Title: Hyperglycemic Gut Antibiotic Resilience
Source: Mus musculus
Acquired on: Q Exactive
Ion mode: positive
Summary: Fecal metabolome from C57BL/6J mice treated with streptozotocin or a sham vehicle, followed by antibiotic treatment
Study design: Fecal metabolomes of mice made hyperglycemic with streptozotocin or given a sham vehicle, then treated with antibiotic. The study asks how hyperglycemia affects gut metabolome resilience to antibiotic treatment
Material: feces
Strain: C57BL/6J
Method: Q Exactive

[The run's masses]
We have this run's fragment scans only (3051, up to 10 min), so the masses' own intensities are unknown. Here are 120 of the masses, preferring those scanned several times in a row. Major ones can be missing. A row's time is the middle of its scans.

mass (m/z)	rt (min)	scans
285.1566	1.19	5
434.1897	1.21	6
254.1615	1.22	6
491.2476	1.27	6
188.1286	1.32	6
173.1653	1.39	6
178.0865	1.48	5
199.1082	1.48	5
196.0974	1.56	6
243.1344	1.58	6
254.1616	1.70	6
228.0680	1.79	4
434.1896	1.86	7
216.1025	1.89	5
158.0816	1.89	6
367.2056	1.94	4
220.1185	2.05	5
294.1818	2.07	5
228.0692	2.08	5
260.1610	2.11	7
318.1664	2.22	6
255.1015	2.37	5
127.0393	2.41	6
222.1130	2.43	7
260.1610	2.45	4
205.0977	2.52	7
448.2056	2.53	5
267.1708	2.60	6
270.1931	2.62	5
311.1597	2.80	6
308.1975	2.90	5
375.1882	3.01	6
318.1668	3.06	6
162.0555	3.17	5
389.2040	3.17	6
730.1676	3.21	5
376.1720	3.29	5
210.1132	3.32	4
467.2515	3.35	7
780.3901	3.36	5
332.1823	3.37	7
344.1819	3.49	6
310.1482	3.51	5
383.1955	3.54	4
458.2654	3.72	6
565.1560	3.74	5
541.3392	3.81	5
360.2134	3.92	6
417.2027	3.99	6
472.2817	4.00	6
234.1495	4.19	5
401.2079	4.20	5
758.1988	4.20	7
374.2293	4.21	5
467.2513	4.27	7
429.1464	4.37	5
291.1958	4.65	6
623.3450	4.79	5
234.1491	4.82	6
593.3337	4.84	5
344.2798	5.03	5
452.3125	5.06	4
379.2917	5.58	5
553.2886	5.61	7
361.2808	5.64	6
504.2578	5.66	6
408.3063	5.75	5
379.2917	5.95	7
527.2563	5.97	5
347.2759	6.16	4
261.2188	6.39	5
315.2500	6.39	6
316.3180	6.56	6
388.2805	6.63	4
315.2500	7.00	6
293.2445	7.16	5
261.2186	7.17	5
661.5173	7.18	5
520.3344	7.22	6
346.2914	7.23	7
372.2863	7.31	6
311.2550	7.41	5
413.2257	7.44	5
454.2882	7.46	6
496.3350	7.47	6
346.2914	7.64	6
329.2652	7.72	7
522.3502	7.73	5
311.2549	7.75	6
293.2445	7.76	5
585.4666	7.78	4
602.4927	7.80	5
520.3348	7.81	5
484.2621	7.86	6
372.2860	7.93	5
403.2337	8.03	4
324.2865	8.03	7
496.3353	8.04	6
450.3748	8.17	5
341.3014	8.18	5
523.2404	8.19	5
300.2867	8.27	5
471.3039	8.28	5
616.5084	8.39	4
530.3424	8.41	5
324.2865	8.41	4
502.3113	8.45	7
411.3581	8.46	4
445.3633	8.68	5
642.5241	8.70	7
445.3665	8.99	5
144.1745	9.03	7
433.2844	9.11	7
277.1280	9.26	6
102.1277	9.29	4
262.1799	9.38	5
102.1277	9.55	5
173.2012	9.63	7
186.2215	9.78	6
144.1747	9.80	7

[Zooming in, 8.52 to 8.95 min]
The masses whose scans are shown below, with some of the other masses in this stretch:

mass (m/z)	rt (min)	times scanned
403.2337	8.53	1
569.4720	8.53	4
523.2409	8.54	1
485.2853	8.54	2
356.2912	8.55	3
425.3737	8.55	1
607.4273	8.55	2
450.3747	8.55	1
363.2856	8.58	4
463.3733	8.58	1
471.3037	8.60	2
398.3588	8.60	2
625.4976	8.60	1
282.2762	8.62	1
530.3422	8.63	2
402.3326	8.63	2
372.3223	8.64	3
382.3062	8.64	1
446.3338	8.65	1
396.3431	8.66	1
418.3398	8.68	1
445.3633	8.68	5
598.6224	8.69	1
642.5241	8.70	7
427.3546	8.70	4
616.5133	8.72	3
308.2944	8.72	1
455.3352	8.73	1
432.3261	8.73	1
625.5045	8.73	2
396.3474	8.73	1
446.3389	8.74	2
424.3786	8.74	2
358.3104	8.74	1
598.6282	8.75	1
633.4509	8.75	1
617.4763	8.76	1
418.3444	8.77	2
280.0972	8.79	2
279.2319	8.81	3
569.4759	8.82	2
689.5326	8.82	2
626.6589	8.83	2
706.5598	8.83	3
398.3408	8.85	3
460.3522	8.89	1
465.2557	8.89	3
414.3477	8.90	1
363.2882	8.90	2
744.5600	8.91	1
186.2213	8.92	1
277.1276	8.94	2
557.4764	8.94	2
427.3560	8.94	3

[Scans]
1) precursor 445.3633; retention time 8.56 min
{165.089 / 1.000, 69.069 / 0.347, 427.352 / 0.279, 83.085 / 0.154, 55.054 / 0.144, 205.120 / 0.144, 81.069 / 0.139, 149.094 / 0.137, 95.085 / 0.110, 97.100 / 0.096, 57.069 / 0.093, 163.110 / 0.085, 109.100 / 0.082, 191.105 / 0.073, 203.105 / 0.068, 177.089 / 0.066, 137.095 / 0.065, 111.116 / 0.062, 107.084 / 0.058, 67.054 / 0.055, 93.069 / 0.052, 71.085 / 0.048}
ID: Ion formula C29H49O3+; adduct and structure open. Likely class: Prenol lipids.
Annotated peaks:
m/z 205.120 C13H17O2+
m/z 203.105 C13H15O2+
m/z 191.105 C12H15O2+
m/z 177.089 C11H13O2+
m/z 165.089 C10H13O2+
m/z 163.110 C11H15O+
m/z 149.094 C10H13O+
m/z 137.095 C9H13O+
m/z 111.116 C8H15+
m/z 109.100 C8H13+
m/z 107.084 C8H11+
m/z 97.100 C7H13+
m/z 95.085 C7H11+
m/z 93.069 C7H9+
m/z 83.085 C6H11+
m/z 81.069 C6H9+
m/z 71.085 C5H11+
m/z 69.069 C5H9+
m/z 67.054 C5H7+
m/z 57.069 C4H9+
m/z 55.054 C4H7+

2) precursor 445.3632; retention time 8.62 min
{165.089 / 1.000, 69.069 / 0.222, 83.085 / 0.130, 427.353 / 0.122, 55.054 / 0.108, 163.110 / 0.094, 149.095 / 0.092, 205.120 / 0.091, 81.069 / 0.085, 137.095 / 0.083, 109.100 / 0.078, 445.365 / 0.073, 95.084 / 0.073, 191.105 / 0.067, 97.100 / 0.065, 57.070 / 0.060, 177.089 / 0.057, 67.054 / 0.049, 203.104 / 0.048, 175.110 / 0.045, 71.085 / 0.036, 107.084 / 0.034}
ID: Ion formula C29H49O3+; adduct and structure open.
Annotated peaks:
m/z 445.365 C29H49O3+ (precursor)
m/z 427.353 C29H47O2+ (H2O lost)
m/z 205.120 C13H17O2+
m/z 203.104 C13H15O2+
m/z 191.105 C12H15O2+
m/z 177.089 C11H13O2+
m/z 175.110 C12H15O+
m/z 165.089 C10H13O2+
m/z 163.110 C11H15O+
m/z 149.095 C10H13O+
m/z 137.095 C9H13O+
m/z 109.100 C8H13+
m/z 97.100 C7H13+
m/z 95.084 C7H11+
m/z 83.085 C6H11+
m/z 81.069 C6H9+
m/z 69.069 C5H9+
m/z 67.054 C5H7+
m/z 57.070 C4H9+
m/z 55.054 C4H7+

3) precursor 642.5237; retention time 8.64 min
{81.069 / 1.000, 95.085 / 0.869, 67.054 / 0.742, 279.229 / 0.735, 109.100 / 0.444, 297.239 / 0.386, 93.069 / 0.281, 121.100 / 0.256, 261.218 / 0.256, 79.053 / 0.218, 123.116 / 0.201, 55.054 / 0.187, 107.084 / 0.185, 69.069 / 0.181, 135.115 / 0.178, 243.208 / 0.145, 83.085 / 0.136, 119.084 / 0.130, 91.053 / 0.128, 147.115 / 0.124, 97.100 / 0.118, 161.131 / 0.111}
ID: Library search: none. Candidate ion formulas, none certain: C44H68NO2+ 0.36; C37H72NO7+ 0.13. By mass alone: 97.100 C7H13+, 83.085 C6H11+, 69.069 C5H9+, 55.054 C4H7+.

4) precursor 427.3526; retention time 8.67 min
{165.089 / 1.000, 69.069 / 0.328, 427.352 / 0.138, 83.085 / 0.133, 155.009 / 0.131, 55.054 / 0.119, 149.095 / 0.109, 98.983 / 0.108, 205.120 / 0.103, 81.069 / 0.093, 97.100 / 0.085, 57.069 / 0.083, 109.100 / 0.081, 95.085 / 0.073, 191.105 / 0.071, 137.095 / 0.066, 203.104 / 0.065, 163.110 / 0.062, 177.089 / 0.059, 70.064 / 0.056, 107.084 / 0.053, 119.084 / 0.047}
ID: Likely formula C29H46O2 ([M+H]+, ion C29H47O2+). Likely class: Prenol lipids.
Chance of each structure for C29H46O2 [M+H]+:
CC(C)=CCCC(C)=CCCC(C)CCCC1(C)CCc2c(C)c(O)c(C)c(C)c2O1, p=0.49
other, p=0.51
Annotated peaks:
m/z 205.120 C13H17O2+
m/z 203.104 C13H15O2+
m/z 191.105 C12H15O2+
m/z 177.089 C11H13O2+
m/z 165.089 C10H13O2+
m/z 163.110 C11H15O+
m/z 149.095 C10H13O+
m/z 137.095 C9H13O+
m/z 119.084 C9H11+
m/z 109.100 C8H13+
m/z 107.084 C8H11+
m/z 97.100 C7H13+
m/z 95.085 C7H11+
m/z 83.085 C6H11+
m/z 81.069 C6H9+
m/z 69.069 C5H9+
m/z 57.069 C4H9+
m/z 55.054 C4H7+

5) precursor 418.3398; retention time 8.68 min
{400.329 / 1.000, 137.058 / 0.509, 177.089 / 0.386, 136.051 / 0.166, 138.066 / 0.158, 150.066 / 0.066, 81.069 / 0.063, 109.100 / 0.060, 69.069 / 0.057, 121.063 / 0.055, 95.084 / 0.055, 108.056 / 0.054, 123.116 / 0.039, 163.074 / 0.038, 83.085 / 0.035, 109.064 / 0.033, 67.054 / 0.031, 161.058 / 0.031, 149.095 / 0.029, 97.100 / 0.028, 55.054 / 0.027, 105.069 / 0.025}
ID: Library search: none. Candidate ion formulas, none certain: C25H44N3O2+ 0.74. Top candidate: [M+H]+ of C25H43N3O2. Under C25H44N3O2+: assigned product ions: 400.329 C25H42N3O+, 150.066 C7H8N3O+, 138.066 C6H8N3O+, 136.051 C6H6N3O+, 109.100 C8H13+, 108.056 C5H6N3+, 95.084 C7H11+, 81.069 C6H9+, 69.069 C5H9+. Neutral losses: H2O to 400.329.

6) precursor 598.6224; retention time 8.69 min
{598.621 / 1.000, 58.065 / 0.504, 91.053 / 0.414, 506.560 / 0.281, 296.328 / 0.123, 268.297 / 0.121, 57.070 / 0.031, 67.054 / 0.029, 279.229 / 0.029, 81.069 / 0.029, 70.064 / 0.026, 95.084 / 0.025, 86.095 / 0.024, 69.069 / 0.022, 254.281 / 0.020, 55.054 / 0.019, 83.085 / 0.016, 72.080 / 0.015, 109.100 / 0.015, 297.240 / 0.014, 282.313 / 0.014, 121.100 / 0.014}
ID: Likely formula C42H80N ([M]+, ion C42H80N+). This scan alone may not settle the call.
Chance of each structure for C42H80N [M]+:
benzyl-di(heptadecyl)-methylazanium, CCCCCCCCCCCCCCCCC[N+](C)(CCCCCCCCCCCCCCCCC)Cc1ccccc1, p=0.13
CCCCCCCCCCCCCCCCCC[N+](C)(CCCCCCCCCCCCCCCC)Cc1ccccc1 (in silico), p=0.04
other, p=0.83
Annotated peaks:
m/z 598.621 C42H80N+ (precursor)
m/z 506.560 C35H72N+ (C7H8 lost)
m/z 268.297 C18H38N+
m/z 95.084 C7H11+
m/z 91.053 C7H7+
m/z 86.095 C5H12N+
m/z 81.069 C6H9+
m/z 70.064 C4H8N+
m/z 69.069 C5H9+
m/z 67.054 C5H7+
m/z 58.065 C3H8N+
m/z 57.070 C4H9+

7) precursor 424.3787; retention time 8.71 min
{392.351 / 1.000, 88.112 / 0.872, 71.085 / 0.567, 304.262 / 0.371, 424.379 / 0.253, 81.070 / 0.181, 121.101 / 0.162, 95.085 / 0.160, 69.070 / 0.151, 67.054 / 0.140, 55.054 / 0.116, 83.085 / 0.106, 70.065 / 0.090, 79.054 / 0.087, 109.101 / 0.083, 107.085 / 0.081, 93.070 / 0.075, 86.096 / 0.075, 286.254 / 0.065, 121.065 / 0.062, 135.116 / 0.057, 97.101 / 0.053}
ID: Tentative composition C26H50NO3+.
Annotated peaks:
m/z 424.379 C26H50NO3+ (precursor)
m/z 392.351 C25H46NO2+ (CH4O lost)
m/z 135.116 C10H15+
m/z 121.101 C9H13+
m/z 121.065 C8H9O+
m/z 109.101 C8H13+
m/z 107.085 C8H11+
m/z 97.101 C7H13+
m/z 95.085 C7H11+
m/z 93.070 C7H9+
m/z 88.112 C5H14N+
m/z 86.096 C5H12N+
m/z 83.085 C6H11+
m/z 81.070 C6H9+
m/z 79.054 C6H7+
m/z 71.085 C5H11+
m/z 70.065 C4H8N+
m/z 69.070 C5H9+
m/z 67.054 C5H7+
m/z 55.054 C4H7+

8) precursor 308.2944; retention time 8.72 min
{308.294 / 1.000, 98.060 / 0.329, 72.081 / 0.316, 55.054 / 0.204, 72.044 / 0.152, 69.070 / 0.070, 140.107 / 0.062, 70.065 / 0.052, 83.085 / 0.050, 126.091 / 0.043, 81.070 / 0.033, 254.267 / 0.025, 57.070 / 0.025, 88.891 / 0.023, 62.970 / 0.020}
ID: Probably FA 16:1 amide of pyrrolidine, C20H37NO, as [M+H]+.
Annotated peaks:
m/z 308.294 C20H38NO+ (precursor)
m/z 140.107 C8H14NO+ (C12H24 lost)
m/z 126.091 C7H12NO+ (C13H26 lost)
m/z 98.060 C5H8NO+
m/z 83.085 C6H11+
m/z 81.070 C6H9+
m/z 72.081 C4H10N+
m/z 72.044 C3H6NO+
m/z 70.065 C4H8N+
m/z 69.070 C5H9+
m/z 57.070 C4H9+
m/z 55.054 C4H7+

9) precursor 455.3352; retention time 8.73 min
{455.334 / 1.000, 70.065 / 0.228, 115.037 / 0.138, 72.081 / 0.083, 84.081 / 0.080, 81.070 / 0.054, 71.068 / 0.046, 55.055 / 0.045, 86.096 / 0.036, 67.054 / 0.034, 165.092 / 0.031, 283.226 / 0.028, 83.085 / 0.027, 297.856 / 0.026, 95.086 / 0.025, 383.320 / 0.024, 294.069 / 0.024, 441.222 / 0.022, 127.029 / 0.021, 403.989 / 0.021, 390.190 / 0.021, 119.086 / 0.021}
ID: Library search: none. No formula scored well. By mass alone: 86.096 C5H12N+, 84.081 C5H10N+, 83.085 C6H11+, 72.081 C4H10N+, 70.065 C4H8N+, 55.055 C4H7+.

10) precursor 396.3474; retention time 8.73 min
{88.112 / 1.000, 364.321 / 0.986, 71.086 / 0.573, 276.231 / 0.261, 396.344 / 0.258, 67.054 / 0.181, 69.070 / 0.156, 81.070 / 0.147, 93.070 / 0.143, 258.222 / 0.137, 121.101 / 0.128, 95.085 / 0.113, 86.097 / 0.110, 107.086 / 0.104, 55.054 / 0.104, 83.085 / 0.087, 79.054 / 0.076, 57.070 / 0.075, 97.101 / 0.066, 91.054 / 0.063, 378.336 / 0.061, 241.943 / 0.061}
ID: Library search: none. Candidate ion formulas, none certain: C24H46NO3+ 0.87. Top candidate: [M+H]+ of C24H45NO3. Under C24H46NO3+: fragment formulas: 378.336 C24H44NO2+, 364.321 C23H42NO2+, 121.101 C9H13+, 107.086 C8H11+, 97.101 C7H13+, 95.085 C7H11+, 93.070 C7H9+, 91.054 C7H7+, 88.112 C5H14N+, 86.097 C5H12N+, 83.085 C6H11+, 81.070 C6H9+, 79.054 C6H7+, 71.086 C5H11+, 69.070 C5H9+, 67.054 C5H7+, 57.070 C4H9+, 55.054 C4H7+. Neutral losses: CH4O to 364.321.

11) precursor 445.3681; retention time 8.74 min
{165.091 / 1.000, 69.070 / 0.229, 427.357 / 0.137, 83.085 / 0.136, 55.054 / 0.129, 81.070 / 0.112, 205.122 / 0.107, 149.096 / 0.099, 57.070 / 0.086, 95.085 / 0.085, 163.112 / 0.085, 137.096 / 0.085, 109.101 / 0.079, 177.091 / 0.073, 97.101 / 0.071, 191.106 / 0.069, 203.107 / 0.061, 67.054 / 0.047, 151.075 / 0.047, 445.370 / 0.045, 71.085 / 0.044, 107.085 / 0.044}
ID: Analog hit: alpha-TOCHOPHERYL ACETATE | CC(=O)Oc1c(C)c(C)c2c(c1C)CCC(C)(CCCC(C)CCCC(C)CCCC(C)C)O2 | [M+H]+ | delta -28.0313 | -C2H4. Ion C29H49O3+, neutral C29H48O3. The formula is firmer than the structure.
Annotated peaks:
m/z 445.370 C29H49O3+ (precursor)
m/z 165.091 C10H13O2+
m/z 149.096 C10H13O+
m/z 137.096 C9H13O+
m/z 109.101 C8H13+
m/z 107.085 C8H11+
m/z 97.101 C7H13+
m/z 95.085 C7H11+
m/z 83.085 C6H11+
m/z 81.070 C6H9+
m/z 71.085 C5H11+
m/z 69.070 C5H9+
m/z 67.054 C5H7+
m/z 57.070 C4H9+
m/z 55.054 C4H7+

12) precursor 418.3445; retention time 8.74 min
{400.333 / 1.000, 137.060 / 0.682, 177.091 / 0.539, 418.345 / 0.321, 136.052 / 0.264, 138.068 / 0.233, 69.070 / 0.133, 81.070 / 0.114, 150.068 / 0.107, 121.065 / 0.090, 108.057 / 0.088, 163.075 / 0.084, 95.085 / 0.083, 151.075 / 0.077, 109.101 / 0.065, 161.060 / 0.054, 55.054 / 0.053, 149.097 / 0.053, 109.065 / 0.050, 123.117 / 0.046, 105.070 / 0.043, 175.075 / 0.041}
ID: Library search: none. Candidate ion formulas, none certain: C25H44N3O2+ 0.78. Top candidate: [M+H]+ of C25H43N3O2. Under C25H44N3O2+: fragment formulas: 400.333 C25H42N3O+, 177.091 C11H13O2+, 175.075 C11H11O2+, 163.075 C10H11O2+, 161.060 C10H9O2+, 151.075 C9H11O2+, 149.097 C10H13O+, 137.060 C8H9O2+, 123.117 C9H15+, 121.065 C8H9O+, 109.101 C8H13+, 109.065 C7H9O+, 105.070 C8H9+, 95.085 C7H11+, 81.070 C6H9+, 69.070 C5H9+, 55.054 C4H7+. Neutral losses: H2O to 400.333.

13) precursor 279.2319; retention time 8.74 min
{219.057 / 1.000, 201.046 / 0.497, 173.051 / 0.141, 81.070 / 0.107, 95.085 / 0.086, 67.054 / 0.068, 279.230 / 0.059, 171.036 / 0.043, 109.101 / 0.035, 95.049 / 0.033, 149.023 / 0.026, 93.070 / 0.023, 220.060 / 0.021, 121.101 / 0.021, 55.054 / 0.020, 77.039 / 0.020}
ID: Ion formula C18H31O2+; adduct and structure open. This scan alone may not settle the call.

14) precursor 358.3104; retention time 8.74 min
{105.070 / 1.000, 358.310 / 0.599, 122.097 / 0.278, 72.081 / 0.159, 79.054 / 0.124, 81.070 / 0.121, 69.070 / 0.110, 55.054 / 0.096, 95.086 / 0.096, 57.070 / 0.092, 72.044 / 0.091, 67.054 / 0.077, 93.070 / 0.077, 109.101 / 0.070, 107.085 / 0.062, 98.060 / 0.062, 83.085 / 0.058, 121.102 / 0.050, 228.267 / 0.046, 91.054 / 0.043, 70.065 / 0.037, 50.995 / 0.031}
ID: Likely formula C24H39NO ([M+H]+, ion C24H40NO+).
Annotated peaks:
m/z 358.310 C24H40NO+ (precursor)
m/z 228.267 C15H34N+ (C9H6O lost)
m/z 122.097 C8H12N+
m/z 121.102 C9H13+
m/z 109.101 C8H13+
m/z 107.085 C8H11+
m/z 105.070 C8H9+
m/z 98.060 C5H8NO+
m/z 95.086 C7H11+
m/z 93.070 C7H9+
m/z 91.054 C7H7+
m/z 83.085 C6H11+
m/z 81.070 C6H9+
m/z 79.054 C6H7+
m/z 72.081 C4H10N+
m/z 72.044 C3H6NO+
m/z 69.070 C5H9+
m/z 67.054 C5H7+
m/z 57.070 C4H9+
m/z 55.054 C4H7+

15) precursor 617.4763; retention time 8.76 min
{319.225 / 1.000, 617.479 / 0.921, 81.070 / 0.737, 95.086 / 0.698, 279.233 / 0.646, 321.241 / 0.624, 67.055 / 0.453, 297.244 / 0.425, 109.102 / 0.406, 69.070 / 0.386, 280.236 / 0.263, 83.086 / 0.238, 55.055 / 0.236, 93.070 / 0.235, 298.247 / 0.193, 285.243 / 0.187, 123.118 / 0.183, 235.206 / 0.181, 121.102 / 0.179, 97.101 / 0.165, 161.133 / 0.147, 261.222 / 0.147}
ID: Tentative composition C36H66NaO6+.
Annotated peaks:
m/z 617.479 C36H66NaO6+ (precursor)
m/z 297.244 C18H33O3+
m/z 285.243 C17H33O3+
m/z 161.133 C12H17+
m/z 123.118 C9H15+
m/z 121.102 C9H13+
m/z 109.102 C8H13+
m/z 97.101 C7H13+
m/z 95.086 C7H11+
m/z 93.070 C7H9+
m/z 83.086 C6H11+
m/z 81.070 C6H9+
m/z 69.070 C5H9+
m/z 67.055 C5H7+
m/z 55.055 C4H7+

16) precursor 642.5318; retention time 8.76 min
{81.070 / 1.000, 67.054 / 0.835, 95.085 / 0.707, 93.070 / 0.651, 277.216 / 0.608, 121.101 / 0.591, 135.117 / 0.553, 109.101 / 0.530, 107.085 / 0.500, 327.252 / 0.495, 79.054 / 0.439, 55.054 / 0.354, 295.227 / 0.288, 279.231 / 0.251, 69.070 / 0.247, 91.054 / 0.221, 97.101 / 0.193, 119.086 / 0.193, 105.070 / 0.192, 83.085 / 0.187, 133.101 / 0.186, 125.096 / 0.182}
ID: Tentative composition C37H72NO7+.
Annotated peaks:
m/z 327.252 C19H35O4+
m/z 295.227 C18H31O3+
m/z 279.231 C18H31O2+
m/z 277.216 C18H29O2+
m/z 135.117 C10H15+
m/z 133.101 C10H13+
m/z 125.096 C8H13O+
m/z 121.101 C9H13+
m/z 119.086 C9H11+
m/z 109.101 C8H13+
m/z 107.085 C8H11+
m/z 105.070 C8H9+
m/z 97.101 C7H13+
m/z 95.085 C7H11+
m/z 93.070 C7H9+
m/z 91.054 C7H7+
m/z 83.085 C6H11+
m/z 81.070 C6H9+
m/z 79.054 C6H7+
m/z 69.070 C5H9+
m/z 67.054 C5H7+
m/z 55.054 C4H7+

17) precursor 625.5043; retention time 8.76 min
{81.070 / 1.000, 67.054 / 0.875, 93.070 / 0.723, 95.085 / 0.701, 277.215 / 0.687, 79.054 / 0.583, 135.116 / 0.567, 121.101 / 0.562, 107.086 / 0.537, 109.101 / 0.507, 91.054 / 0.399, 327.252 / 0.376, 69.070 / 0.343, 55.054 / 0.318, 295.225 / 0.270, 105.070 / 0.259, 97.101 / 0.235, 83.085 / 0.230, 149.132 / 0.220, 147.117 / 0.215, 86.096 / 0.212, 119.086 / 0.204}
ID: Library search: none. No formula scored well. By mass alone: 97.101 C7H13+, 86.096 C5H12N+, 83.085 C6H11+, 69.070 C5H9+, 55.054 C4H7+.

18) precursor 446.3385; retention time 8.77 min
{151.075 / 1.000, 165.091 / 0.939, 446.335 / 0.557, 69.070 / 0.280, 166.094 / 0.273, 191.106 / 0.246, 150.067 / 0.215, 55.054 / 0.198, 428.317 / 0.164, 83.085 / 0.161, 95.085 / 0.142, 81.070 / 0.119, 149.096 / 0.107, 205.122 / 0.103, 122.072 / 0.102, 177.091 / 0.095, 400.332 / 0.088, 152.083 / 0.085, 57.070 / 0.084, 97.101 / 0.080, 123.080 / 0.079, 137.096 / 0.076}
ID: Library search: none. Candidate ion formulas, none certain: C26H44N3O3+ 0.59. Top candidate: [M+H]+ of C26H43N3O3. Under C26H44N3O3+: assigned product ions: 400.332 C25H42N3O+, 205.122 C13H17O2+, 191.106 C12H15O2+, 177.091 C11H13O2+, 165.091 C10H13O2+, 152.083 C7H10N3O+, 151.075 C9H11O2+, 150.067 C7H8N3O+, 149.096 C10H13O+, 137.096 C9H13O+, 123.080 C8H11O+, 122.072 C6H8N3+, 97.101 C7H13+, 95.085 C7H11+, 83.085 C6H11+, 81.070 C6H9+, 69.070 C5H9+, 57.070 C4H9+, 55.054 C4H7+.

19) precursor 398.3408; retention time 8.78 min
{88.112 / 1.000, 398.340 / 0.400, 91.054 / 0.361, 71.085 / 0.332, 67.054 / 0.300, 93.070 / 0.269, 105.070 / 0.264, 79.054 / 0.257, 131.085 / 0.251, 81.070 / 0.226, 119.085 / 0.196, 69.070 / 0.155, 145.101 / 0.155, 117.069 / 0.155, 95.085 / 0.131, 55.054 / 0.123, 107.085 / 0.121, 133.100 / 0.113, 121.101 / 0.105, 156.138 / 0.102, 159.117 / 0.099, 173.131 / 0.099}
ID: *NCCCCC with * = one 22:6 acyl chain, C27H43NO, [M+H]+ (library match).
Annotated peaks:
m/z 398.340 C27H44NO+ (precursor)
m/z 173.131 C13H17+
m/z 159.117 C12H15+
m/z 156.138 C9H18NO+
m/z 145.101 C11H13+
m/z 133.100 C10H13+
m/z 131.085 C10H11+
m/z 121.101 C9H13+
m/z 119.085 C9H11+
m/z 117.069 C9H9+
m/z 107.085 C8H11+
m/z 105.070 C8H9+
m/z 95.085 C7H11+
m/z 93.070 C7H9+
m/z 91.054 C7H7+
m/z 88.112 C5H14N+
m/z 81.070 C6H9+
m/z 79.054 C6H7+
m/z 71.085 C5H11+
m/z 69.070 C5H9+
m/z 67.054 C5H7+
m/z 55.054 C4H7+

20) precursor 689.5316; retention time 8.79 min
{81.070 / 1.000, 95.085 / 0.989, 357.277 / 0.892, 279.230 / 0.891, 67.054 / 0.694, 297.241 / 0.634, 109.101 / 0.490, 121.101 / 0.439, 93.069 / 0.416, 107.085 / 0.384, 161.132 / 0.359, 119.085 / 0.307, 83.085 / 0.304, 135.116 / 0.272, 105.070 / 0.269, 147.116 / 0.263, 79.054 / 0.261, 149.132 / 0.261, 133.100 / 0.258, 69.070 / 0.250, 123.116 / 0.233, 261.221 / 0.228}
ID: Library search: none. Candidate ion formulas, none certain: C42H73O7+ 0.15. By mass alone: 83.085 C6H11+, 69.070 C5H9+.

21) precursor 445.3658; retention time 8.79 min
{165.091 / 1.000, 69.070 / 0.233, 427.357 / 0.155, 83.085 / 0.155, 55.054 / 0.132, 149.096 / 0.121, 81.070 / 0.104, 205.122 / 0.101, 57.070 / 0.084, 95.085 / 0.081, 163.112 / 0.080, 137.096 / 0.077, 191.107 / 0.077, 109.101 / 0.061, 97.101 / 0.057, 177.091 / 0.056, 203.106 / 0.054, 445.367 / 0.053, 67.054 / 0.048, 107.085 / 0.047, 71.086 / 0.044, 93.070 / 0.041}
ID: Ion formula C29H49O3+; adduct and structure open. Likely class: Prenol lipids.
Annotated peaks:
m/z 445.367 C29H49O3+ (precursor)
m/z 427.357 C29H47O2+ (H2O lost)
m/z 205.122 C13H17O2+
m/z 203.106 C13H15O2+
m/z 191.107 C12H15O2+
m/z 177.091 C11H13O2+
m/z 165.091 C10H13O2+
m/z 163.112 C11H15O+
m/z 149.096 C10H13O+
m/z 137.096 C9H13O+
m/z 109.101 C8H13+
m/z 107.085 C8H11+
m/z 97.101 C7H13+
m/z 95.085 C7H11+
m/z 93.070 C7H9+
m/z 83.085 C6H11+
m/z 81.070 C6H9+
m/z 71.086 C5H11+
m/z 69.070 C5H9+
m/z 67.054 C5H7+
m/z 57.070 C4H9+
m/z 55.054 C4H7+

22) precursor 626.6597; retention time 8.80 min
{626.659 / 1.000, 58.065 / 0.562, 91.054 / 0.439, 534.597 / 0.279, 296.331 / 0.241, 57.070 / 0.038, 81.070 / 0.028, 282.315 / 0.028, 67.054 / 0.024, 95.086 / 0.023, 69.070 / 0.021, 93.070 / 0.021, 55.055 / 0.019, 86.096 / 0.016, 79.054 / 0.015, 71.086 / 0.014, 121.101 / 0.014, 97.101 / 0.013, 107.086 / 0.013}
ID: Tentatively benzyl-methyl-dioctadecylazanium, CCCCCCCCCCCCCCCCCC[N+](C)(CCCCCCCCCCCCCCCCCC)Cc1ccccc1 or a related isomer (C44H84N, [M]+). Likely class: Benzene and substituted derivatives.
Annotated peaks:
m/z 626.659 C44H84N+ (precursor)
m/z 534.597 C37H76N+ (C7H8 lost)
m/z 296.331 C20H42N+
m/z 282.315 C19H40N+
m/z 95.086 C7H11+
m/z 91.054 C7H7+
m/z 81.070 C6H9+
m/z 67.054 C5H7+
m/z 58.065 C3H8N+
m/z 57.070 C4H9+

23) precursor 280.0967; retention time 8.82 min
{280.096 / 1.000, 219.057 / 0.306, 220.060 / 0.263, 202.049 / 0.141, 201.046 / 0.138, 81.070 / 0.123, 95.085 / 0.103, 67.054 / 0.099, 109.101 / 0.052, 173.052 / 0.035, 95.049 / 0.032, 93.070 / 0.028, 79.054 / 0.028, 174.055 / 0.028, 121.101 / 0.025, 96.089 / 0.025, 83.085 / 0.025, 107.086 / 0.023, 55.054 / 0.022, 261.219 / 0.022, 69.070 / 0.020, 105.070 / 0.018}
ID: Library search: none. No formula scored well. Neutral losses: C6H6 to 202.049. By mass alone: 83.085 C6H11+, 69.070 C5H9+, 55.054 C4H7+.

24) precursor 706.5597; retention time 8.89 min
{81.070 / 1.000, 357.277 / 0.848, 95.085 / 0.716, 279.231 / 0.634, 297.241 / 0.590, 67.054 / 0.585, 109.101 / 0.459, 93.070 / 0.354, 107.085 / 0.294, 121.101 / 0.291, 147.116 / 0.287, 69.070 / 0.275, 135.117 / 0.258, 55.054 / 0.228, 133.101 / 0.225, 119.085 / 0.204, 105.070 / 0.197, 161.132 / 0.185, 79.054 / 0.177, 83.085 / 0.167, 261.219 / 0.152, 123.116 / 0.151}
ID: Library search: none. Candidate ion formulas, none certain: C42H76NO7+ 0.29. By mass alone: 83.085 C6H11+, 69.070 C5H9+, 55.054 C4H7+.

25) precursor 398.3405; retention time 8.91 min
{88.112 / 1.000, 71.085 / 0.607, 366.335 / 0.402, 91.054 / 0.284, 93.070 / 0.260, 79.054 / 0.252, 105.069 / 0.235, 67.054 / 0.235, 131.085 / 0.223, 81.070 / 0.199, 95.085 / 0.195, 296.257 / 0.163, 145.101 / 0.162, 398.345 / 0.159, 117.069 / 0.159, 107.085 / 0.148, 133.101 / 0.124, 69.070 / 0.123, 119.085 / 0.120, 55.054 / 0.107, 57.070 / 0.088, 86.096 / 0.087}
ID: *NCCCCC with * = one 22:6 acyl chain, C27H43NO, [M+H]+ (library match).
Annotated peaks:
m/z 398.345 C27H44NO+ (precursor)
m/z 145.101 C11H13+
m/z 133.101 C10H13+
m/z 131.085 C10H11+
m/z 119.085 C9H11+
m/z 117.069 C9H9+
m/z 107.085 C8H11+
m/z 105.069 C8H9+
m/z 95.085 C7H11+
m/z 93.070 C7H9+
m/z 91.054 C7H7+
m/z 88.112 C5H14N+
m/z 86.096 C5H12N+
m/z 81.070 C6H9+
m/z 79.054 C6H7+
m/z 71.085 C5H11+
m/z 69.070 C5H9+
m/z 67.054 C5H7+
m/z 57.070 C4H9+
m/z 55.054 C4H7+

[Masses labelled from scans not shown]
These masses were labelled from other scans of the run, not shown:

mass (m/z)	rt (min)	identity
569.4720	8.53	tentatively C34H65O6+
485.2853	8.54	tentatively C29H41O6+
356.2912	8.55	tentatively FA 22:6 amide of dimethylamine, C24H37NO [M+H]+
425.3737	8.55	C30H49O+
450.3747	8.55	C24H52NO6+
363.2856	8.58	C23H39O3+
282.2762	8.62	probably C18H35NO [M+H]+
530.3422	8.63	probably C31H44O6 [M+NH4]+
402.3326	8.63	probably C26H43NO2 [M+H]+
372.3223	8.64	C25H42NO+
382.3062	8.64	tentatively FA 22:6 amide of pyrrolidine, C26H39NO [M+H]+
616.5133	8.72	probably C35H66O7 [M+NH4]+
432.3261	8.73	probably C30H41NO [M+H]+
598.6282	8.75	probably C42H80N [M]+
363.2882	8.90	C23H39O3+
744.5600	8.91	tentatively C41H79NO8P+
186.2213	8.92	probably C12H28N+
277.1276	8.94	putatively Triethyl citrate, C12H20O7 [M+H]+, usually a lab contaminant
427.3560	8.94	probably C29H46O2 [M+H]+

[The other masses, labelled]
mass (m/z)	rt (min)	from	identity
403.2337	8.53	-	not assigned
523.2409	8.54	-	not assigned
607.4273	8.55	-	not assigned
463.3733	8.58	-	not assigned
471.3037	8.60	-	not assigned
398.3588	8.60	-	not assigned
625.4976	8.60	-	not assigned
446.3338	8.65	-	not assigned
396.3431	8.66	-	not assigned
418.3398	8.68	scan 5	not assigned
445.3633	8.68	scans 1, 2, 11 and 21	probably C29H48O3 [M+H]+
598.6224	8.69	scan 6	probably C42H80N [M]+
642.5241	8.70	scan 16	tentatively C37H72NO7+
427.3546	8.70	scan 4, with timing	probably [M+H-H2O]+ of the molecule that gives 445.3633 (C29H48O3)
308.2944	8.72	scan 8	likely FA 16:1 amide of pyrrolidine, C20H37NO [M+H]+
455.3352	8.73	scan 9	not assigned
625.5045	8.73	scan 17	not assigned
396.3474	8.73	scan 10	not assigned
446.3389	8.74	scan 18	not assigned
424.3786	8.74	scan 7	tentatively C26H50NO3+
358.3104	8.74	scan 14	probably C24H39NO [M+H]+
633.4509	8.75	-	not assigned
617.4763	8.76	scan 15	tentatively C36H66NaO6+
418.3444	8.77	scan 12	not assigned
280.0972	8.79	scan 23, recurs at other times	not assigned (perhaps background, or a peak's tail)
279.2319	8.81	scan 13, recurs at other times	probably C18H31O2+ (perhaps background, or a peak's tail)
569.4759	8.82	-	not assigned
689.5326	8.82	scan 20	not assigned
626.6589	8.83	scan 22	tentatively benzyl-methyl-dioctadecylazanium or an isomer, C44H84N [M]+, usually a lab contaminant
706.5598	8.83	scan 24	not assigned
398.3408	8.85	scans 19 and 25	probably C27H43NO [M+H]+
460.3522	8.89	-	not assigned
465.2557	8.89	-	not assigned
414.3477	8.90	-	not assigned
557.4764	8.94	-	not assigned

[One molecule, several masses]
- At 8.68 min, 2 masses probably come from one molecule, C29H48O3: 445.3633 [M+H]+ and 427.3546 [M+H-H2O]+.